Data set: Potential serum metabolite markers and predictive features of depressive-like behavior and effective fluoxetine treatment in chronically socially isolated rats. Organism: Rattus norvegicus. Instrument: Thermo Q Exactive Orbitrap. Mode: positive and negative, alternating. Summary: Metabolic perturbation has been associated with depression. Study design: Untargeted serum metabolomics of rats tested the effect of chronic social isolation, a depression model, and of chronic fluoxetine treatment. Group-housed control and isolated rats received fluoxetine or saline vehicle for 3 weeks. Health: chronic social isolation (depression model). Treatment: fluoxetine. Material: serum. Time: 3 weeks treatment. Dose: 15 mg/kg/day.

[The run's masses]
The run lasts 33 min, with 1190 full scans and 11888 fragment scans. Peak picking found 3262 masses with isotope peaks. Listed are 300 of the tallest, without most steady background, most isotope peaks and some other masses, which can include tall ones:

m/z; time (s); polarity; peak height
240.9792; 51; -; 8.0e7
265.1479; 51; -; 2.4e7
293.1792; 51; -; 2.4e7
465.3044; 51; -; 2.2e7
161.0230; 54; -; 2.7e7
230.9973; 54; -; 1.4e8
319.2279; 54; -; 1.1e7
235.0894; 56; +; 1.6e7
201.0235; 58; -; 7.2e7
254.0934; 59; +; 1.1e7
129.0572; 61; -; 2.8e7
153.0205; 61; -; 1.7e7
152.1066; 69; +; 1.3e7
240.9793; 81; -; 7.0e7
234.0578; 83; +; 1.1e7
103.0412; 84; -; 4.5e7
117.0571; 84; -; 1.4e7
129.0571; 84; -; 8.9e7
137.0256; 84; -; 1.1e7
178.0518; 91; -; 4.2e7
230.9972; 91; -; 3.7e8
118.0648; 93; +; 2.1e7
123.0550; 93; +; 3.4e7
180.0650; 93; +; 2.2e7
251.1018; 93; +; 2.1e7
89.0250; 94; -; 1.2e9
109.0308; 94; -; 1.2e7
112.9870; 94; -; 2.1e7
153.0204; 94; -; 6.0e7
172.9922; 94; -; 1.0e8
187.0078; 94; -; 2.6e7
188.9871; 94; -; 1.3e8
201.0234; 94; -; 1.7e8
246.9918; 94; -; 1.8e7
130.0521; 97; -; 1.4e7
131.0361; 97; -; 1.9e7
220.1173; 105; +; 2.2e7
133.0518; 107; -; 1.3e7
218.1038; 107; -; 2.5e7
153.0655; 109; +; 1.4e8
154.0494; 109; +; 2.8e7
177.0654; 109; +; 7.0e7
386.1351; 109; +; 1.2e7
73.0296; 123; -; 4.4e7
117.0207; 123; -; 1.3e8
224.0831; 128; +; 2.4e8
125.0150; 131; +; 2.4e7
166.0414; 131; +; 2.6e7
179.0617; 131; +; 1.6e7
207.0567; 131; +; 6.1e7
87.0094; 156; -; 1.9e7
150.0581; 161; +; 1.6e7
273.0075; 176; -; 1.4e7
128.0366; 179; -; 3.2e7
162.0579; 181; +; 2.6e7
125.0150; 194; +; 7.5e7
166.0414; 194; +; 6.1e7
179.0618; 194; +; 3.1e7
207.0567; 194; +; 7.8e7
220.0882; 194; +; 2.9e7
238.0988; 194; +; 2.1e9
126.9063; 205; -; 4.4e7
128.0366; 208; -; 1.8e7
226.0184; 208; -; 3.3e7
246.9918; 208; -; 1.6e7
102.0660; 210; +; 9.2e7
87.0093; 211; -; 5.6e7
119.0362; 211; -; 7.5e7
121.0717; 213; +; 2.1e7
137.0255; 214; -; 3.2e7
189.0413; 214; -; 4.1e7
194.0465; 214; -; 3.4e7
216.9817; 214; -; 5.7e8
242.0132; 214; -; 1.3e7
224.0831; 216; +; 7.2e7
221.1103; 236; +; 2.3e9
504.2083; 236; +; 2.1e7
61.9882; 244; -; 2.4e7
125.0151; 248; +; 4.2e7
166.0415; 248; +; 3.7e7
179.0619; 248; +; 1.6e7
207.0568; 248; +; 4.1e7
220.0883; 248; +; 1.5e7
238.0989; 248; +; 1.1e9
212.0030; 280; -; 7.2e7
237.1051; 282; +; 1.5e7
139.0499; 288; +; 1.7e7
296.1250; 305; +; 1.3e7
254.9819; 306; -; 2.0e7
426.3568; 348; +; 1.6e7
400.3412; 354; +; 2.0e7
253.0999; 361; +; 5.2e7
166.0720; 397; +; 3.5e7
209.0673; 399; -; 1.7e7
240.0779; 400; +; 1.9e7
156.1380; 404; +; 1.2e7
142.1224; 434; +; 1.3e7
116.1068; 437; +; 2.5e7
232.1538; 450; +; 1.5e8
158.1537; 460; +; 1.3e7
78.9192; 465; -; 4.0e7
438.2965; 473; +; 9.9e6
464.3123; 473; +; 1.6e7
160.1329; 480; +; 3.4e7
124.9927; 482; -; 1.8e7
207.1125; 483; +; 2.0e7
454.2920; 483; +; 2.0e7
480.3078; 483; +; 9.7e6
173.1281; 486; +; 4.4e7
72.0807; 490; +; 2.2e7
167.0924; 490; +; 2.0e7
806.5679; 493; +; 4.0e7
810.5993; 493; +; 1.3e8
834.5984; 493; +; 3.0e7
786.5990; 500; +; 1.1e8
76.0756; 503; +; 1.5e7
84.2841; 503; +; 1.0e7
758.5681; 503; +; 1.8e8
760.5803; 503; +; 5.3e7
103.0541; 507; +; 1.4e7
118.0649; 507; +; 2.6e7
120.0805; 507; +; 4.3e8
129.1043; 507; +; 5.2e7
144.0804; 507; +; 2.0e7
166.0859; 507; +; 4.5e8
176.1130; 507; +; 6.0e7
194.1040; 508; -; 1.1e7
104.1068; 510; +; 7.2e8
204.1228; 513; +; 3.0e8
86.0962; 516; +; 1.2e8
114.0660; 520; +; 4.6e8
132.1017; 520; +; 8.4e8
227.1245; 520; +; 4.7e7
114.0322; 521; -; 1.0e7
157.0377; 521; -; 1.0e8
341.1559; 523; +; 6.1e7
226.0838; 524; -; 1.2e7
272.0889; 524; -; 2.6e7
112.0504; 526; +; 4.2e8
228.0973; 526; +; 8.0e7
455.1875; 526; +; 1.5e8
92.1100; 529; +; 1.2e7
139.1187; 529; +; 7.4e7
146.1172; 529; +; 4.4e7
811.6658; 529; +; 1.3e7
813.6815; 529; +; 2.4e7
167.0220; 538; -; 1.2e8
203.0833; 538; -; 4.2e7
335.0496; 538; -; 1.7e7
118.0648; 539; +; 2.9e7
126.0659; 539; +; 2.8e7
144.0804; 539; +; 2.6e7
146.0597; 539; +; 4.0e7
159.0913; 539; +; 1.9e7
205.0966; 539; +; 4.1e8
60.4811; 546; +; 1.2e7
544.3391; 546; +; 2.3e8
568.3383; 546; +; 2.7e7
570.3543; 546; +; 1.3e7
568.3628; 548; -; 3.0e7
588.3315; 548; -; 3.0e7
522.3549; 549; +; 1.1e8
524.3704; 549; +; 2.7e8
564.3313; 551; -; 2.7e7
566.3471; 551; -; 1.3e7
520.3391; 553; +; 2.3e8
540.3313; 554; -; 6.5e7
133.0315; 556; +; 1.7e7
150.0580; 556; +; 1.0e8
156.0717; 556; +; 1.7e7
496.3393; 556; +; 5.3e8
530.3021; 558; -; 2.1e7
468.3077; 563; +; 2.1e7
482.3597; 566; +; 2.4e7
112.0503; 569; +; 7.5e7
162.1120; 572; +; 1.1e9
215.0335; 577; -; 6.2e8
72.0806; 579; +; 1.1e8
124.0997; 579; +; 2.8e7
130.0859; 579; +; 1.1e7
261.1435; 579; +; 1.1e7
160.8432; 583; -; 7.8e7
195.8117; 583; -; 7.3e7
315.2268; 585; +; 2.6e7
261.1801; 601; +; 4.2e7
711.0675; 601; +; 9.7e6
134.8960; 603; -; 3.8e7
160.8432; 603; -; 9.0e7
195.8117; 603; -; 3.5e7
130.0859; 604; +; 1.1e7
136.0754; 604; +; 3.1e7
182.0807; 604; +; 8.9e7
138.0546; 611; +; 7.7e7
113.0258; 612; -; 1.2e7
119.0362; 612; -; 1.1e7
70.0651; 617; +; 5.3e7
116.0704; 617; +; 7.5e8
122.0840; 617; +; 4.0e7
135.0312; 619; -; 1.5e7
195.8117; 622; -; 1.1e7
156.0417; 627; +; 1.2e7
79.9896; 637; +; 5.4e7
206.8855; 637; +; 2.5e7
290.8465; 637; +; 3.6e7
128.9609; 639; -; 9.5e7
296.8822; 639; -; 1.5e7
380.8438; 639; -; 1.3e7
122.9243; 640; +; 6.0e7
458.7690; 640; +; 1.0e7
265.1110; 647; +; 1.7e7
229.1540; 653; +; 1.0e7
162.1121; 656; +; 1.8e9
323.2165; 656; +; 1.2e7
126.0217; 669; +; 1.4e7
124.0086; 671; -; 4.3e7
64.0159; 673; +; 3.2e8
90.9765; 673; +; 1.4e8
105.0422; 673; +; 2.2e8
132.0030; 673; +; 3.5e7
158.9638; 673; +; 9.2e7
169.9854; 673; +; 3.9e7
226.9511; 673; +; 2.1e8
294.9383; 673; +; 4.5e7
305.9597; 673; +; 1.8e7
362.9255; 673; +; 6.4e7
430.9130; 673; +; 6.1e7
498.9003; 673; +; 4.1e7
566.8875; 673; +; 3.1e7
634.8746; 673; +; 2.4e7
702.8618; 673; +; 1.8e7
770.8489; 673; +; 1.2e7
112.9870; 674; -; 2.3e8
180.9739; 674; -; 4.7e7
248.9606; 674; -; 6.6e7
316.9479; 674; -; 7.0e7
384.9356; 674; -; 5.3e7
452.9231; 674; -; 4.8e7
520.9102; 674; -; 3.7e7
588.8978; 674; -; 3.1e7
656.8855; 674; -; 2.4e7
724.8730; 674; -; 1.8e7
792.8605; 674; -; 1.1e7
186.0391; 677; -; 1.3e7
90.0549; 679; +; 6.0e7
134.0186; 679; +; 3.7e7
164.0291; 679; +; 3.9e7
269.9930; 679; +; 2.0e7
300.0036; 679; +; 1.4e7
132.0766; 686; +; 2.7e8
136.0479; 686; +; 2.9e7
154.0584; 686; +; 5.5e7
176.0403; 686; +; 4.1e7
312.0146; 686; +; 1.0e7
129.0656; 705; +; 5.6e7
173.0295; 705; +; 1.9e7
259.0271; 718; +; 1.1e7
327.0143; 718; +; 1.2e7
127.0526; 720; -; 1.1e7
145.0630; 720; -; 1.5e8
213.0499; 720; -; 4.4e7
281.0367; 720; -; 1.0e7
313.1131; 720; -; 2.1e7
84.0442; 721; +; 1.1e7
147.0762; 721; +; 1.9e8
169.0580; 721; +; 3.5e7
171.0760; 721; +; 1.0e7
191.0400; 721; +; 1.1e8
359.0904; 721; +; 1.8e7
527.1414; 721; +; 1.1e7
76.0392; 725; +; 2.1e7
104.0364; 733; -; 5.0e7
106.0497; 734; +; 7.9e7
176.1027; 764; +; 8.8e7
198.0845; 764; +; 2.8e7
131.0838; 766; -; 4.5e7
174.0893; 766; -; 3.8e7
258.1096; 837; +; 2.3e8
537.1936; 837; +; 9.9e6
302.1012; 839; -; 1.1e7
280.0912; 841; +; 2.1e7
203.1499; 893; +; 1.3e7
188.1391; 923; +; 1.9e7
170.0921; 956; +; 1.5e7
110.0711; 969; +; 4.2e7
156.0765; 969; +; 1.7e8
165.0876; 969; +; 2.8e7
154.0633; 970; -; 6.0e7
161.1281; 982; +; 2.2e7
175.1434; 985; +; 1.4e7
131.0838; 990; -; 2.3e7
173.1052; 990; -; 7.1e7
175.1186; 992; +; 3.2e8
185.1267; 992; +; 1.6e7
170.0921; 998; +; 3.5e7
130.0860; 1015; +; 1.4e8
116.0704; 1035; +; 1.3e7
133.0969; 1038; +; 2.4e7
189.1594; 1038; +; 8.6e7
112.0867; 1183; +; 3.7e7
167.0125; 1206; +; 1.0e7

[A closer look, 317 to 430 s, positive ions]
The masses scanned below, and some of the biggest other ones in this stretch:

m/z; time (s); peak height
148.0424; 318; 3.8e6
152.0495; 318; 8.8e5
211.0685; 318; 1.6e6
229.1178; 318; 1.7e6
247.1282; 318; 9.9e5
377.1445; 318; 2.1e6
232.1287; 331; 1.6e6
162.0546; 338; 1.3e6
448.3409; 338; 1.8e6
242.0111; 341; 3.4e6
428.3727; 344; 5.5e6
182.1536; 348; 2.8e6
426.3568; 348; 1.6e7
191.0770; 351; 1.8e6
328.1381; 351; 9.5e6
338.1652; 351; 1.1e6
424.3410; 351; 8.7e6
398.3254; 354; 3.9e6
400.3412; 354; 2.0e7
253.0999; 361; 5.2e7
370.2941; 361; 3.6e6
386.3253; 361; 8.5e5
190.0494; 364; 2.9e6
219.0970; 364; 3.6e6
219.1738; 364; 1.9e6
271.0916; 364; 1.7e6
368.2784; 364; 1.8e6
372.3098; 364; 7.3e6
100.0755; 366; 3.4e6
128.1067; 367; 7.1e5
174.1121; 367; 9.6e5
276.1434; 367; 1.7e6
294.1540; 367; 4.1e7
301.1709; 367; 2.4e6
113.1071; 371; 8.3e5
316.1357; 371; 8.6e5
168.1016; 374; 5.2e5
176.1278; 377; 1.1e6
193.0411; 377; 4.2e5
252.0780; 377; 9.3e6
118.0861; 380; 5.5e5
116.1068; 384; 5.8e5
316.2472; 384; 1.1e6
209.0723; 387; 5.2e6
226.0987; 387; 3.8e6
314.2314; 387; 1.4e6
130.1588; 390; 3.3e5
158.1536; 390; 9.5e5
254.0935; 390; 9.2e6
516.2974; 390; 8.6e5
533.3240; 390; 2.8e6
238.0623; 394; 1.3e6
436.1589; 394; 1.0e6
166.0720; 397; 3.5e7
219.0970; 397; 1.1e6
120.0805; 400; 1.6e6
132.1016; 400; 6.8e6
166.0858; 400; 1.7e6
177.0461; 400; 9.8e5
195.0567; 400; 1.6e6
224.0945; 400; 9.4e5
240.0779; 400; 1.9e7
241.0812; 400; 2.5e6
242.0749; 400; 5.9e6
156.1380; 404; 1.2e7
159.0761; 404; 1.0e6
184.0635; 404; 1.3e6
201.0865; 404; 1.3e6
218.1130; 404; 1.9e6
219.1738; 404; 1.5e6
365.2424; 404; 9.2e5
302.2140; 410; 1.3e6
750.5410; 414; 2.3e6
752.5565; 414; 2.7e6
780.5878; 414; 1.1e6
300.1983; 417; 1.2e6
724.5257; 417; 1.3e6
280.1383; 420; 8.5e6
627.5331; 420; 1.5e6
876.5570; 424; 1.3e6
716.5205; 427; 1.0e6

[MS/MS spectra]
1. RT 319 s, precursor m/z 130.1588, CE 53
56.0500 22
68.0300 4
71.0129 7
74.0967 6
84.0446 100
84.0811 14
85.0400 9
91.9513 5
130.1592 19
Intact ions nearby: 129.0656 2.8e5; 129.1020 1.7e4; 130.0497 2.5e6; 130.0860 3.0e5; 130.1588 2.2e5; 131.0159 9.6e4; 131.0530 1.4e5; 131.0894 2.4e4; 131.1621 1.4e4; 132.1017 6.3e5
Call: Tentative composition C8H20N+. Much of the strong signal is not assigned to this ion. The spectrum may be mixed.

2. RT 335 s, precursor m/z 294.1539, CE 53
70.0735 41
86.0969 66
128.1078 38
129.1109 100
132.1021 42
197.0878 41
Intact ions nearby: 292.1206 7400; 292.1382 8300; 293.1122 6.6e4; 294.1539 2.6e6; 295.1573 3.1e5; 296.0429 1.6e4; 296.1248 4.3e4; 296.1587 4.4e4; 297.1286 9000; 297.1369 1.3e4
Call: Tentative composition C12H24NO7+. This scan alone may not settle the call.

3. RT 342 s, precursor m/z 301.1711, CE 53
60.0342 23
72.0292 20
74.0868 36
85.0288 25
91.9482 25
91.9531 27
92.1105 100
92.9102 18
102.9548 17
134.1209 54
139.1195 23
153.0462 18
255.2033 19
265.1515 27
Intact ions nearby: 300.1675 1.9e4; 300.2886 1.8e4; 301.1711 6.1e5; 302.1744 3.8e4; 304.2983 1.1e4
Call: Neutral losses: 2 H2O to 265.1515, C6H10O5 to 139.1195. Formula: undetermined. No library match.

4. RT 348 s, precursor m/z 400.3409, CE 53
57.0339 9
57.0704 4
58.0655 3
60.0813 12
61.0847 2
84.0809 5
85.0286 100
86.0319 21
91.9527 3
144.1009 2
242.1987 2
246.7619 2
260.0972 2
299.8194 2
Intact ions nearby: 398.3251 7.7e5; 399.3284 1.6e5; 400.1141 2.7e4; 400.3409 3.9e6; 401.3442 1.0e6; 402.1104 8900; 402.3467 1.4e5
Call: Composition C23H46NO4+; not identified further. Likely class: Fatty Acyls.
Peak assignments: 57.0339 C3H5O+ | 57.0704 C4H9+ | 60.0813 C3H10N+ | 84.0809 C5H10N+ | 85.0286 C4H5O2+

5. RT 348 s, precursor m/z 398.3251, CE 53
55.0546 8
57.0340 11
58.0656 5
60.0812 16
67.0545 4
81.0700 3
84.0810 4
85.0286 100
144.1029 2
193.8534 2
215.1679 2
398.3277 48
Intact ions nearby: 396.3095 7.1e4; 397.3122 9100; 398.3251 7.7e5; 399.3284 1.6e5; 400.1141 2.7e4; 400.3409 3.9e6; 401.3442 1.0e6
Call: Composition C23H44NO4+; not identified further. Likely class: Fatty Acyls.
Peak assignments: 55.0546 C4H7+ | 57.0340 C3H5O+ | 58.0656 C3H8N+ | 60.0812 C3H10N+ | 84.0810 C5H10N+ | 85.0286 C4H5O2+ | 398.3277 C23H44NO4+ precursor

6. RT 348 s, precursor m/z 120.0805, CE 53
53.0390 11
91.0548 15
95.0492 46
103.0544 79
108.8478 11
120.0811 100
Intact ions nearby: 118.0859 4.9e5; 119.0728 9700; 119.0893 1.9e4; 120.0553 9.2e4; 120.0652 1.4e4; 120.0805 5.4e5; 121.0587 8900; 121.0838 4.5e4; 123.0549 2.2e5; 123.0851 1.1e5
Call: Composition C8H10N+; not identified further.
Peak assignments: 53.0390 C4H5+ | 91.0548 C7H7+ | 103.0544 C8H7+ | 120.0811 C8H10N+ precursor

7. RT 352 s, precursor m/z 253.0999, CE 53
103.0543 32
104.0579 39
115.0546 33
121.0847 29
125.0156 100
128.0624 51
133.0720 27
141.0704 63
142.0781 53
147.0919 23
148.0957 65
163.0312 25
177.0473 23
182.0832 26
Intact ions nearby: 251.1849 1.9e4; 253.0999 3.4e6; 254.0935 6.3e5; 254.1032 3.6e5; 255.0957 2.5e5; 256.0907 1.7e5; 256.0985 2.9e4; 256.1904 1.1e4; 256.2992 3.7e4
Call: Composition C12H17N2O2S+; not identified further. This scan alone may not settle the call.

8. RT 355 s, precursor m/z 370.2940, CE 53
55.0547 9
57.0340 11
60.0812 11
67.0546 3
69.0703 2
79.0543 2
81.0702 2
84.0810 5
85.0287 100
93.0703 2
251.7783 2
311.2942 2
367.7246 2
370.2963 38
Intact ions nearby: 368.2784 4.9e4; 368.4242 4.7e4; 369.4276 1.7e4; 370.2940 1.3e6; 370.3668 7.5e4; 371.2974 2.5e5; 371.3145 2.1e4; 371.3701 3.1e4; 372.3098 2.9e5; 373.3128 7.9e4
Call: Likely formula C21H40NO4 ([M]+, ion C21H40NO4+). Likely class: Fatty Acyls.
Peak assignments: 55.0547 C4H7+ | 57.0340 C3H5O+ | 60.0812 C3H10N+ | 84.0810 C5H10N+ | 85.0287 C4H5O2+ | 370.2963 C21H40NO4+ precursor

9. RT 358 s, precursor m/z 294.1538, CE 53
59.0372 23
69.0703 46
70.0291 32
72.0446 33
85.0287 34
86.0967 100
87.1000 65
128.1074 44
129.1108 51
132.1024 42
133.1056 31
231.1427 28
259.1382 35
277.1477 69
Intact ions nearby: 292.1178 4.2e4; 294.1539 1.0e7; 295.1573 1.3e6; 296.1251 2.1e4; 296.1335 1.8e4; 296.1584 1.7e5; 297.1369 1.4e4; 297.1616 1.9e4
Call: Likely formula C12H23NO7 ([M+H]+, ion C12H24NO7+). Likely class: Carboxylic acids and derivatives.
Peak assignments: 69.0703 C5H9+ | 70.0291 C3H4NO+ | 72.0446 C3H6NO+ | 85.0287 C4H5O2+ | 86.0967 C5H12N+ | 128.1074 C7H14NO+ | 132.1024 C6H14NO2+

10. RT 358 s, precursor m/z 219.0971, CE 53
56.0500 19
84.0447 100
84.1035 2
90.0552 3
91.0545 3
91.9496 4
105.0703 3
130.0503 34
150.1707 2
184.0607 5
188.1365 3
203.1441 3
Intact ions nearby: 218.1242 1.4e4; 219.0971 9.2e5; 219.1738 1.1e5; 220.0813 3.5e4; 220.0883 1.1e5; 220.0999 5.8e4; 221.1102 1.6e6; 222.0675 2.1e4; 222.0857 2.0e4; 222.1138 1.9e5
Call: Likely formula C8H14N2O5 ([M+H]+, ion C8H15N2O5+). Likely class: Carboxylic acids and derivatives.
Peak assignments: 56.0500 C3H6N+ | 84.0447 C4H6NO+ | 130.0503 C5H8NO3+ | 184.0607 C8H10NO4+

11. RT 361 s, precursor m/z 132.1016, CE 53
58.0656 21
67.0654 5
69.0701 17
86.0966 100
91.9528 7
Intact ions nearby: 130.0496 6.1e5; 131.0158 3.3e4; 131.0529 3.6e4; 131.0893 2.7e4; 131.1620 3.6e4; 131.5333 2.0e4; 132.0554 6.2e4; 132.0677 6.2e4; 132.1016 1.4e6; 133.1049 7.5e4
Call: Likely formula C6H13NO2 ([M+H]+, ion C6H14NO2+). Likely class: Carboxylic acids and derivatives.
Peak assignments: 58.0656 C3H8N+ | 69.0701 C5H9+ | 86.0966 C5H12N+
Candidates for C6H13NO2 [M+H]+, with the chance of each: 0.18 Isoleucine, CCC(C)C(N)C(=O)O | 0.82 not listed

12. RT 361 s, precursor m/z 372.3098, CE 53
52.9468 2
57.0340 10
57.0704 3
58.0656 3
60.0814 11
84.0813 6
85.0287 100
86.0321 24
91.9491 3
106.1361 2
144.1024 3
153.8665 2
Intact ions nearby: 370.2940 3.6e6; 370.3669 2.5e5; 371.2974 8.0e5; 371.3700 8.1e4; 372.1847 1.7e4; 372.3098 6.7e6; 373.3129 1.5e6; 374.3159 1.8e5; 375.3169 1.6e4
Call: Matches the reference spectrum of CAR 14:0: C21H41NO4, ion [M+H]+. Class: acylcarnitine.
Peak assignments: 57.0340 C3H5O+ | 57.0704 C4H9+ | 58.0656 C3H8N+ | 60.0814 C3H10N+ | 85.0287 C4H5O2+ | 144.1024 C7H14NO2+

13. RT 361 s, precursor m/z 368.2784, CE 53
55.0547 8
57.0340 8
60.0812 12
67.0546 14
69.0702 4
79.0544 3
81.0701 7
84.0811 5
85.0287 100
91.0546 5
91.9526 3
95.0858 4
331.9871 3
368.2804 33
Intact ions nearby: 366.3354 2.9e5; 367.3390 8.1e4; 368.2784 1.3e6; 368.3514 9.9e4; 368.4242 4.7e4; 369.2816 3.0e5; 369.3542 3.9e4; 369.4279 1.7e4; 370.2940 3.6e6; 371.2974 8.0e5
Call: Composition C21H38NO4+; not identified further. Likely class: Fatty Acyls.
Peak assignments: 55.0547 C4H7+ | 57.0340 C3H5O+ | 60.0812 C3H10N+ | 67.0546 C5H7+ | 69.0702 C5H9+ | 81.0701 C6H9+ | 84.0811 C5H10N+ | 85.0287 C4H5O2+ | 91.0546 C7H7+ | 95.0858 C7H11+ | 368.2804 C21H38NO4+ precursor

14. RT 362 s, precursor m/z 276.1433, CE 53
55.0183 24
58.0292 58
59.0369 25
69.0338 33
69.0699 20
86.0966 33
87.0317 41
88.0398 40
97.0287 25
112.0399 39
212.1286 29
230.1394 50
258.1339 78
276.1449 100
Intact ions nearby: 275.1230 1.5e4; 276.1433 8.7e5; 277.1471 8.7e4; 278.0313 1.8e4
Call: Composition C12H22NO6+; not identified further. Likely class: Carboxylic acids and derivatives.
Peak assignments: 55.0183 C3H3O+ | 58.0292 C2H4NO+ | 69.0338 C4H5O+ | 69.0699 C5H9+ | 86.0966 C5H12N+ | 88.0398 C3H6NO2+ | 97.0287 C5H5O2+ | 112.0399 C5H6NO2+ | 212.1286 C11H18NO3+ | 230.1394 C11H20NO4+ | 258.1339 C12H20NO5+ | 276.1449 C12H22NO6+ precursor
Candidates for C12H23NO7 [M+H-H2O]+, with the chance of each: 0.07 CC(C)CC(NC(C=O)C(O)C(O)C(O)CO)C(=O)O | 0.05 CCC(C)C(NC(C=O)C(O)C(O)C(O)CO)C(=O)O (in silico) | 0.88 not listed

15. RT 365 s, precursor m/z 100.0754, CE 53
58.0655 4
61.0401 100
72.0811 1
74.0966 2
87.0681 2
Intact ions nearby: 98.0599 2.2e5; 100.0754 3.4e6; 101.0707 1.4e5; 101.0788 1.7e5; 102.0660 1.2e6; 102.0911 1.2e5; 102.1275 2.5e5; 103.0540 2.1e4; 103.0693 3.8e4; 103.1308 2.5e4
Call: Tentative composition C5H10NO+. Much of the strong signal is not assigned to this ion.

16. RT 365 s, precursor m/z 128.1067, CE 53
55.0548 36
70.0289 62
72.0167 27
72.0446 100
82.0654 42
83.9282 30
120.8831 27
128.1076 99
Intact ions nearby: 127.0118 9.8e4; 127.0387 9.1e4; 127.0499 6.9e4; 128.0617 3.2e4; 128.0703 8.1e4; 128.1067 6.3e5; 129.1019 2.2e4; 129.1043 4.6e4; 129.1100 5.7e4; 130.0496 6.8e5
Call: Appears at about the same time as scan 9, which has this ion among its fragments, so it may be a piece broken off in the ion source. Without that clue: Composition C7H14NO+; not identified further.
Peak assignments: 55.0548 C4H7+ | 70.0289 C3H4NO+ | 72.0446 C3H6NO+ | 82.0654 C5H8N+ | 128.1076 C7H14NO+ precursor

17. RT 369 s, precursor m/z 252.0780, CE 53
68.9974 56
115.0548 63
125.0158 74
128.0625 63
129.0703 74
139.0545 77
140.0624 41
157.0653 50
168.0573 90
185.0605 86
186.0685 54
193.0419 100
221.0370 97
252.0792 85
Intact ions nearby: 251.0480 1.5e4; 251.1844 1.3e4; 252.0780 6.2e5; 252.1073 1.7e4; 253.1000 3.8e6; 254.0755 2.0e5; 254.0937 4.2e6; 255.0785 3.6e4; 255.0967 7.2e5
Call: Likely formula C13H14ClNO2 ([M+H]+, ion C13H15ClNO2+).
Peak assignments: 68.9974 C3HO2+ | 115.0548 C9H7+ | 125.0158 C7H6Cl+ | 128.0625 C10H8+• | 129.0703 C10H9+ | 139.0545 C11H7+ | 140.0624 C11H8+• | 157.0653 C11H9O+ | 168.0573 C9H11ClN+ | 185.0605 C9H12ClNO+• | 186.0685 C9H13ClNO+ | 193.0419 C11H10ClO+ | 221.0370 C12H10ClO2+ | 252.0792 C13H15ClNO2+ precursor

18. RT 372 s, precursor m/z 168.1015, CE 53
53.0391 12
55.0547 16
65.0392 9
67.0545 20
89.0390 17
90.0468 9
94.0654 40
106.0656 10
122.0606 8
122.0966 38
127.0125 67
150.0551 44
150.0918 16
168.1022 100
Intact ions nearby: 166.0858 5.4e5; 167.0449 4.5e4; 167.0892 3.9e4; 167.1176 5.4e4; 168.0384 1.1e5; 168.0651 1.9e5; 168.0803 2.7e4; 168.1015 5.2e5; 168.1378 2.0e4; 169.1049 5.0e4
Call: Composition C9H14NO2+; not identified further.
Peak assignments: 53.0391 C4H5+ | 55.0547 C4H7+ | 65.0392 C5H5+ | 67.0545 C5H7+ | 89.0390 C7H5+ | 90.0468 C7H6+• | 94.0654 C6H8N+ | 106.0656 C7H8N+ | 122.0606 C7H8NO+ | 122.0966 C8H12N+ | 150.0918 C9H12NO+ | 168.1022 C9H14NO2+ precursor
Candidates, with the chance of each: 0.26 Ecgonine, CN1C2CCC1C(C(=O)O)C(O)C2 as [M+H-H2O]+ | 0.05 CC1=CC(C2CCCN2)OC1=O as [M+H]+ | 0.69 not listed

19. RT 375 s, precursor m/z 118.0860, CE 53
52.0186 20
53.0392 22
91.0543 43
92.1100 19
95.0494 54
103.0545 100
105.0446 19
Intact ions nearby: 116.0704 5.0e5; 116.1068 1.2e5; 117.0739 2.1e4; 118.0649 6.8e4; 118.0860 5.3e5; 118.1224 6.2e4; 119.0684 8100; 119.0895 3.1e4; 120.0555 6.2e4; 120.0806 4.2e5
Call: Composition C5H12NO2+; not identified further. Much of the strong signal is not assigned to this ion.

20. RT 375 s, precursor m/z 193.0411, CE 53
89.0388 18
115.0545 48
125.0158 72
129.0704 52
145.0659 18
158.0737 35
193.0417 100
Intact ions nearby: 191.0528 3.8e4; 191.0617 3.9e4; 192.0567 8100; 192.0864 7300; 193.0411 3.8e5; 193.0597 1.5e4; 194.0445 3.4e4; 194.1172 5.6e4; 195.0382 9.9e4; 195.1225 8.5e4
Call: Tentative composition C11H10ClO+.
Peak assignments: 89.0388 C7H5+ | 115.0545 C9H7+ | 125.0158 C7H6Cl+ | 129.0704 C10H9+ | 145.0659 C10H9O+ | 158.0737 C11H10O+• | 193.0417 C11H10ClO+ precursor

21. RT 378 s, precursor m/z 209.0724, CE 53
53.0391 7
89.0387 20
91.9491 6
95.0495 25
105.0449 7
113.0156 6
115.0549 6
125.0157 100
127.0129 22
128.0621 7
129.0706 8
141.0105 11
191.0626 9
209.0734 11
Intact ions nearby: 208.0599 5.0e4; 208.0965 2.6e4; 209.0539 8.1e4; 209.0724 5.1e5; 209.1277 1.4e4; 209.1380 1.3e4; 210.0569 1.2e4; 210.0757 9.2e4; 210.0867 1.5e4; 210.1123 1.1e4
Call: Composition C12H14ClO+; not identified further.
Peak assignments: 53.0391 C4H5+ | 89.0387 C7H5+ | 95.0495 C6H7O+ | 113.0156 C6H6Cl+ | 115.0549 C9H7+ | 125.0157 C7H6Cl+ | 129.0706 C10H9+ | 141.0105 C7H6ClO+ | 191.0626 C12H12Cl+ | 209.0734 C12H14ClO+ precursor

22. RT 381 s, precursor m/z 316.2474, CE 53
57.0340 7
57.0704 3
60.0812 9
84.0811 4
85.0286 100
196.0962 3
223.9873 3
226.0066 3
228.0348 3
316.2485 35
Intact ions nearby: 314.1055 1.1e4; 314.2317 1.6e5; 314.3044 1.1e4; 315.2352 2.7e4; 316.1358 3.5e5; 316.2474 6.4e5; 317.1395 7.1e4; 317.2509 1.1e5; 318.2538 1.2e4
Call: CAR 10:0, C17H33NO4, [M+H]+ (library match). The spectrum gives chain length, not branching or attachment site. Class: acylcarnitine.
Peak assignments: 57.0340 C3H5O+ | 57.0704 C4H9+ | 60.0812 C3H10N+ | 84.0811 C5H10N+ | 85.0286 C4H5O2+ | 316.2485 C17H34NO4+ precursor

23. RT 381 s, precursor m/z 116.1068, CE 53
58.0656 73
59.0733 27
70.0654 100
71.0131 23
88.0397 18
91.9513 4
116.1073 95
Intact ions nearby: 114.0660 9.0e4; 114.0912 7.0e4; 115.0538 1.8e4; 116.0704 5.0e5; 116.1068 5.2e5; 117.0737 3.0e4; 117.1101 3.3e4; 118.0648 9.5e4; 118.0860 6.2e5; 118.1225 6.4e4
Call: Composition C6H14NO+; not identified further.
Peak assignments: 58.0656 C3H8N+ | 70.0654 C4H8N+ | 116.1073 C6H14NO+ precursor

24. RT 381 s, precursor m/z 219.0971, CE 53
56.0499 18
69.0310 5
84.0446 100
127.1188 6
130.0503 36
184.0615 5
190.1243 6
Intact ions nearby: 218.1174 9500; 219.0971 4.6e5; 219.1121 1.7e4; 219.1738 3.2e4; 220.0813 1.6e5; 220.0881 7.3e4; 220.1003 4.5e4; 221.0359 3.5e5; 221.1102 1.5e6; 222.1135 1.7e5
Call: Likely formula C8H14N2O5 ([M+H]+, ion C8H15N2O5+). Likely class: Carboxylic acids and derivatives.
Peak assignments: 56.0499 C3H6N+ | 84.0446 C4H6NO+ | 130.0503 C5H8NO3+ | 184.0615 C8H10NO4+

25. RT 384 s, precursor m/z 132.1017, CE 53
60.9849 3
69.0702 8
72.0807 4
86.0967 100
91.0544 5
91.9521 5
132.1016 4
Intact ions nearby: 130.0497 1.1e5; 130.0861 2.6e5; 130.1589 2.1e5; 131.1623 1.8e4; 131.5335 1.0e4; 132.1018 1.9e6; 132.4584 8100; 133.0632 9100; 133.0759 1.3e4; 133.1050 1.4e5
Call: Composition C6H14NO2+; not identified further. Likely class: Carboxylic acids and derivatives.
Peak assignments: 69.0702 C5H9+ | 72.0807 C4H10N+ | 86.0967 C5H12N+ | 132.1016 C6H14NO2+ precursor

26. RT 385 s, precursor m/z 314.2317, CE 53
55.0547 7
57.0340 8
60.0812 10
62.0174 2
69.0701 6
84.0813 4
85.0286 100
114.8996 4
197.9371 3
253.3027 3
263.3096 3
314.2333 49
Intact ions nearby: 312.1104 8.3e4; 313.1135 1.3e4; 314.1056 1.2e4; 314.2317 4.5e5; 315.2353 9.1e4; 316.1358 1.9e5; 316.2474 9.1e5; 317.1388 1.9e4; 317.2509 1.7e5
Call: Composition C17H32NO4+; not identified further. Likely class: Fatty Acyls.
Peak assignments: 55.0547 C4H7+ | 57.0340 C3H5O+ | 60.0812 C3H10N+ | 69.0701 C5H9+ | 84.0813 C5H10N+ | 85.0286 C4H5O2+ | 314.2333 C17H32NO4+ precursor

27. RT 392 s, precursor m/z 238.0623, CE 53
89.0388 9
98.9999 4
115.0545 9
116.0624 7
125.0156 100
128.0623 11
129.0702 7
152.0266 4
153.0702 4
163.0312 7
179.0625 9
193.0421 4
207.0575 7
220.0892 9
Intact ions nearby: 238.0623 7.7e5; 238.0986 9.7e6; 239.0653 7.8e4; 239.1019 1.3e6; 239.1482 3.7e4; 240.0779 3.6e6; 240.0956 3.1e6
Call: Composition C12H13ClNO2+; not identified further. Likely class: Benzene and substituted derivatives.
Peak assignments: 89.0388 C7H5+ | 115.0545 C9H7+ | 125.0156 C7H6Cl+ | 128.0623 C10H8+• | 129.0702 C10H9+ | 163.0312 C10H8Cl+ | 179.0625 C11H12Cl+

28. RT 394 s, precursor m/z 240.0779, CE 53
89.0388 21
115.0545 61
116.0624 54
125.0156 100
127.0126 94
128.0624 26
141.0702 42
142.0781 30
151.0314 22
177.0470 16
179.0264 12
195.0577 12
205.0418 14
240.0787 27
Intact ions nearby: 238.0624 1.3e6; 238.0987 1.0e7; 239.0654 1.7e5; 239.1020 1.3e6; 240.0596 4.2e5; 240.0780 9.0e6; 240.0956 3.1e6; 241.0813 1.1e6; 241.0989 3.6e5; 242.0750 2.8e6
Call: Composition C12H15ClNO2+; not identified further. Likely class: Benzene and substituted derivatives.
Peak assignments: 89.0388 C7H5+ | 115.0545 C9H7+ | 116.0624 C9H8+• | 125.0156 C7H6Cl+ | 128.0624 C10H8+• | 141.0702 C11H9+ | 142.0781 C11H10+• | 151.0314 C9H8Cl+ | 177.0470 C11H10Cl+ | 179.0264 C10H8ClO+ | 195.0577 C11H12ClO+ | 205.0418 C12H10ClO+ | 240.0787 C12H15ClNO2+ precursor

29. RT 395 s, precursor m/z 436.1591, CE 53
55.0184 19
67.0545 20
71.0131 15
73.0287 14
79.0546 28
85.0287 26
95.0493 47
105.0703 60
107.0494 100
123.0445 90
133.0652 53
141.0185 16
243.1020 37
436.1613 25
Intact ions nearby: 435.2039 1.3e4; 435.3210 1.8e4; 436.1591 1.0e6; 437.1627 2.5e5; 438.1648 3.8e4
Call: Likely formula C21H22O9 ([M+NH4]+, ion C21H26NO9+). Likely class: Isoflavonoids.
Peak assignments: 55.0184 C3H3O+ | 67.0545 C5H7+ | 71.0131 C3H3O2+ | 73.0287 C3H5O2+ | 79.0546 C6H7+ | 85.0287 C4H5O2+ | 95.0493 C6H7O+ | 105.0703 C8H9+ | 107.0494 C7H7O+ | 123.0445 C7H7O2+ | 133.0652 C9H9O+ | 141.0185 C6H5O4+ | 243.1020 C15H15O3+ | 436.1613 C21H26NO9+ precursor
Candidates for C21H22O9 [M+NH4]+, with the chance of each: 0.33 Equol 7-O-glucuronide, O=C(O)C1OC(Oc2ccc3c(c2)OCC(c2ccc(O)cc2)C3)C(O)C(O)C1O | 0.06 Equol 4'-O-glucuronide, O=C(O)C1OC(Oc2ccc(C3COc4cc(O)ccc4C3)cc2)C(O)C(O)C1O | 0.61 not listed

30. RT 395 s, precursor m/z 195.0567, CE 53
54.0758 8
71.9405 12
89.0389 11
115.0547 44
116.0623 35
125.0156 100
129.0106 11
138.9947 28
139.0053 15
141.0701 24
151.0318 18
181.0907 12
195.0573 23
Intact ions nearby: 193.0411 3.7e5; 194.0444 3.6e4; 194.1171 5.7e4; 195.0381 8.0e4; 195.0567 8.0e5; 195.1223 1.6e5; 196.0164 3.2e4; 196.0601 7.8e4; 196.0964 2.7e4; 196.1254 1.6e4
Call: Composition C11H12ClO+; not identified further.
Peak assignments: 89.0389 C7H5+ | 115.0547 C9H7+ | 116.0623 C9H8+• | 125.0156 C7H6Cl+ | 129.0106 C6H6ClO+ | 138.9947 C7H4ClO+ | 141.0701 C11H9+ | 151.0318 C9H8Cl+ | 195.0573 C11H12ClO+ precursor

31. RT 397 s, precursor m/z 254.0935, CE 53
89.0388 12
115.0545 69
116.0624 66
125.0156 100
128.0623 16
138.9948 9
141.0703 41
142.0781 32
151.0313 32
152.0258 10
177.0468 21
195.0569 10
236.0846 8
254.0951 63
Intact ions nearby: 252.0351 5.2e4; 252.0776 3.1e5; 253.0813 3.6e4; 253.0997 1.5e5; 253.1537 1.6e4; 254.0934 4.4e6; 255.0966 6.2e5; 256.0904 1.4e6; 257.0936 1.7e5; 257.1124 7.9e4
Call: Likely formula C13H16ClNO2 ([M+H]+, ion C13H17ClNO2+).
Peak assignments: 89.0388 C7H5+ | 115.0545 C9H7+ | 116.0624 C9H8+• | 125.0156 C7H6Cl+ | 128.0623 C10H8+• | 138.9948 C7H4ClO+ | 141.0703 C11H9+ | 142.0781 C11H10+• | 151.0313 C9H8Cl+ | 152.0258 C8H7ClN+ | 177.0468 C11H10Cl+ | 195.0569 C11H12ClO+ | 236.0846 C13H15ClNO+ | 254.0951 C13H17ClNO2+ precursor
Candidates for C13H16ClNO2 [M+H]+, with the chance of each: 0.48 Cyclohexanone, 2-(2-chlorophenyl)-6-hydroxy-2-(methylamino), CNC1(c2ccccc2Cl)CCCC(O)C1=O | 0.06 CNC1(c2ccccc2Cl)CCC(O)CC1=O | 0.46 not listed

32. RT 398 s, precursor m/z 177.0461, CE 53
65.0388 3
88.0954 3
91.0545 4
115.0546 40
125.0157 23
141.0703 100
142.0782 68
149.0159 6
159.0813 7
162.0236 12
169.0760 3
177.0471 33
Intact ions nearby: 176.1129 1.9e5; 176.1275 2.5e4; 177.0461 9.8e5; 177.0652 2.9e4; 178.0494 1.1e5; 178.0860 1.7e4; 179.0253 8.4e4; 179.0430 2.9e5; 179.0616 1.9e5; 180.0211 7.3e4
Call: Composition C11H10Cl+; not identified further. Possibly formed in the source.
Peak assignments: 115.0546 C9H7+ | 125.0157 C7H6Cl+ | 141.0703 C11H9+ | 142.0782 C11H10+• | 149.0159 C9H6Cl+ | 162.0236 C10H7Cl+• | 177.0471 C11H10Cl+ precursor

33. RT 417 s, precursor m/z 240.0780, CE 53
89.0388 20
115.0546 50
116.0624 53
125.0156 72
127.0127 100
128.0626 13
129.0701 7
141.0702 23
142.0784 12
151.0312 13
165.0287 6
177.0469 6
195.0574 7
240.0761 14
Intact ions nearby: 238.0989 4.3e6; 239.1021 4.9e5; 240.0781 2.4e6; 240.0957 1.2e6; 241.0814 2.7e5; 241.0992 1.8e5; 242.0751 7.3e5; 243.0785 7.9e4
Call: Composition C12H15ClNO2+; not identified further. Likely class: Benzene and substituted derivatives.
Peak assignments: 89.0388 C7H5+ | 115.0546 C9H7+ | 116.0624 C9H8+• | 125.0156 C7H6Cl+ | 128.0626 C10H8+• | 129.0701 C10H9+ | 141.0702 C11H9+ | 142.0784 C11H10+• | 151.0312 C9H8Cl+ | 177.0469 C11H10Cl+ | 195.0574 C11H12ClO+

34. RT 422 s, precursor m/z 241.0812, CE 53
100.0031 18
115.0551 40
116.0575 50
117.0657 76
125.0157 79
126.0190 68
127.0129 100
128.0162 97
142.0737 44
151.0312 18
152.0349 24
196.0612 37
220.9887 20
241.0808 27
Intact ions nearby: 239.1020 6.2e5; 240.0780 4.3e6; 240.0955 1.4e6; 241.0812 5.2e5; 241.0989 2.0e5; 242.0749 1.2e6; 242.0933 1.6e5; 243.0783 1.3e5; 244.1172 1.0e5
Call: Tentative composition C12H15ClNO2+. The selected precursor is its M+1 isotope peak.

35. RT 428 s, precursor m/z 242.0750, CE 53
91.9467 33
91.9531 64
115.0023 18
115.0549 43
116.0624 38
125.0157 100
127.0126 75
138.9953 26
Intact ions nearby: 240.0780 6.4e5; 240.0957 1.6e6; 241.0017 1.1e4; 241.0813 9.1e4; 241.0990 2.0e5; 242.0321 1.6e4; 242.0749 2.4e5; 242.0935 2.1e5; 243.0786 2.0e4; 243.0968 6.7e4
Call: Composition C12H15ClNO2+; not identified further. The selected precursor is its M+2 isotope peak. The spectrum may be mixed.

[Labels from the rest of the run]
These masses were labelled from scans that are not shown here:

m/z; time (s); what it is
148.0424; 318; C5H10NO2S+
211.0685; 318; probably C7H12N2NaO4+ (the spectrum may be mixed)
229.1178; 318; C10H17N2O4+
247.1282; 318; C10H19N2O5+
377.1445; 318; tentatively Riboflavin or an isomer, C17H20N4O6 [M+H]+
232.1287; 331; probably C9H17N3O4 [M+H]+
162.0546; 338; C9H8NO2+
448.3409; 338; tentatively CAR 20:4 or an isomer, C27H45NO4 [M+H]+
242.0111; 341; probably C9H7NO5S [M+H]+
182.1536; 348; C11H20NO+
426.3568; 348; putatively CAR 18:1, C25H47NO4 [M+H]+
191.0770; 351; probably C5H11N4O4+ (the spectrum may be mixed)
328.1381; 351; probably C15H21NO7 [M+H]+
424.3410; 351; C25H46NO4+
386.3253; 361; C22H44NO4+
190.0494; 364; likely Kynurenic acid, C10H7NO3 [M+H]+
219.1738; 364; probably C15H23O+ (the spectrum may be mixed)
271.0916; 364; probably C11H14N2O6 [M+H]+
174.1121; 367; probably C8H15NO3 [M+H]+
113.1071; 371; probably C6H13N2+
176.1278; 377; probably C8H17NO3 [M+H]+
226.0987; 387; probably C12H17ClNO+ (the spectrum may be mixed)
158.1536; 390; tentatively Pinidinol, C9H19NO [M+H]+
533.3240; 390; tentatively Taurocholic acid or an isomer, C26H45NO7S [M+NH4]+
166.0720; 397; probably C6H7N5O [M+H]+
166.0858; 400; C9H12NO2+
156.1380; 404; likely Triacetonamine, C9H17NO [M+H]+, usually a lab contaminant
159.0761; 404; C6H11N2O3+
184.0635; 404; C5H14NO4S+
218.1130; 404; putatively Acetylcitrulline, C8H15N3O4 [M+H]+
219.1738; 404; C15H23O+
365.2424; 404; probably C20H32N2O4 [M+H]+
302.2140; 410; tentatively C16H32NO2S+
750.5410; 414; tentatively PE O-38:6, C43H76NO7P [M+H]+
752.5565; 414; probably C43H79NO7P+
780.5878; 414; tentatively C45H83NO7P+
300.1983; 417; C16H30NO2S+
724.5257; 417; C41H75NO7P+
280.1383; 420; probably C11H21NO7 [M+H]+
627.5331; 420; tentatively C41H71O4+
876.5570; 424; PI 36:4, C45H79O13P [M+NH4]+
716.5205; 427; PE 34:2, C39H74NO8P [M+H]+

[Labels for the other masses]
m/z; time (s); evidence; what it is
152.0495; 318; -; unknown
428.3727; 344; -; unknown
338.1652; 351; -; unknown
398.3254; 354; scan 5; C23H44NO4+
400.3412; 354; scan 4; C23H46NO4+
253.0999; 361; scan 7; probably C12H17N2O2S+
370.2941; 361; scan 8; probably C21H40NO4 [M]+
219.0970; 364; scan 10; probably C8H14N2O5 [M+H]+
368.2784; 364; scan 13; C21H38NO4+
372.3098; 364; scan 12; putatively CAR 14:0, C21H41NO4 [M+H]+
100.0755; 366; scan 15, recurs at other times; tentatively C5H10NO+ (the spectrum may be mixed) (perhaps background, or a peak's tail)
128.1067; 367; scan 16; C7H14NO+
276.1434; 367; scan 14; C12H22NO6+
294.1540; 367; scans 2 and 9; probably C12H23NO7 [M+H]+
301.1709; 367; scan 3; unknown
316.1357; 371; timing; probably [M+Na]+ of the molecule that gives 294.1540 (C12H23NO7)
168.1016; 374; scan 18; C9H14NO2+
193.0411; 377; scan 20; tentatively C11H10ClO+
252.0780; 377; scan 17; probably C13H14ClNO2 [M+H]+
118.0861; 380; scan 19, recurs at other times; probably C5H12NO2+ (the spectrum may be mixed) (perhaps background, or a peak's tail)
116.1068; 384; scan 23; C6H14NO+
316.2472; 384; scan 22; putatively CAR 10:0, C17H33NO4 [M+H]+
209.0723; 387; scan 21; C12H14ClO+
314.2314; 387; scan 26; C17H32NO4+
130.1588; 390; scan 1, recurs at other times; tentatively C8H20N+ (the spectrum may be mixed) (perhaps background, or a peak's tail)
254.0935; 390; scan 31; probably C13H16ClNO2 [M+H]+
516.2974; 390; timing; probably [M+H]+ of the molecule that gives 533.3240 (tentatively Taurocholic acid or an isomer)
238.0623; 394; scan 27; C12H13ClNO2+
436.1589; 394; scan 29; probably C21H22O9 [M+NH4]+
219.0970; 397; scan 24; probably C8H14N2O5 [M+H]+
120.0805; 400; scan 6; C8H10N+
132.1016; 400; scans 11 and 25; probably C6H13NO2 [M+H]+
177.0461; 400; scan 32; C11H10Cl+
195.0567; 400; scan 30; C11H12ClO+
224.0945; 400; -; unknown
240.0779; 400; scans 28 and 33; C12H15ClNO2+
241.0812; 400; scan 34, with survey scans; probably an isotope peak of 240.0779
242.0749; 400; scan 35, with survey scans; probably an isotope peak of 240.0779
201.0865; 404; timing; probably [M+H-NH3]+ of the molecule that gives 218.1130 (putatively Acetylcitrulline)

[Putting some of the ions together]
- At 367 s, 2 masses probably come from one molecule, C12H23NO7: 294.1540 [M+H]+ and 316.1357 [M+Na]+.
- At 390 s, 2 masses probably come from one molecule, tentatively Taurocholic acid or an isomer (C26H45NO7S): 533.3240 [M+NH4]+ and 516.2974 [M+H]+.
- At 404 s, 2 masses probably come from one molecule, putatively Acetylcitrulline (C8H15N3O4): 218.1130 [M+H]+ and 201.0865 [M+H-NH3]+.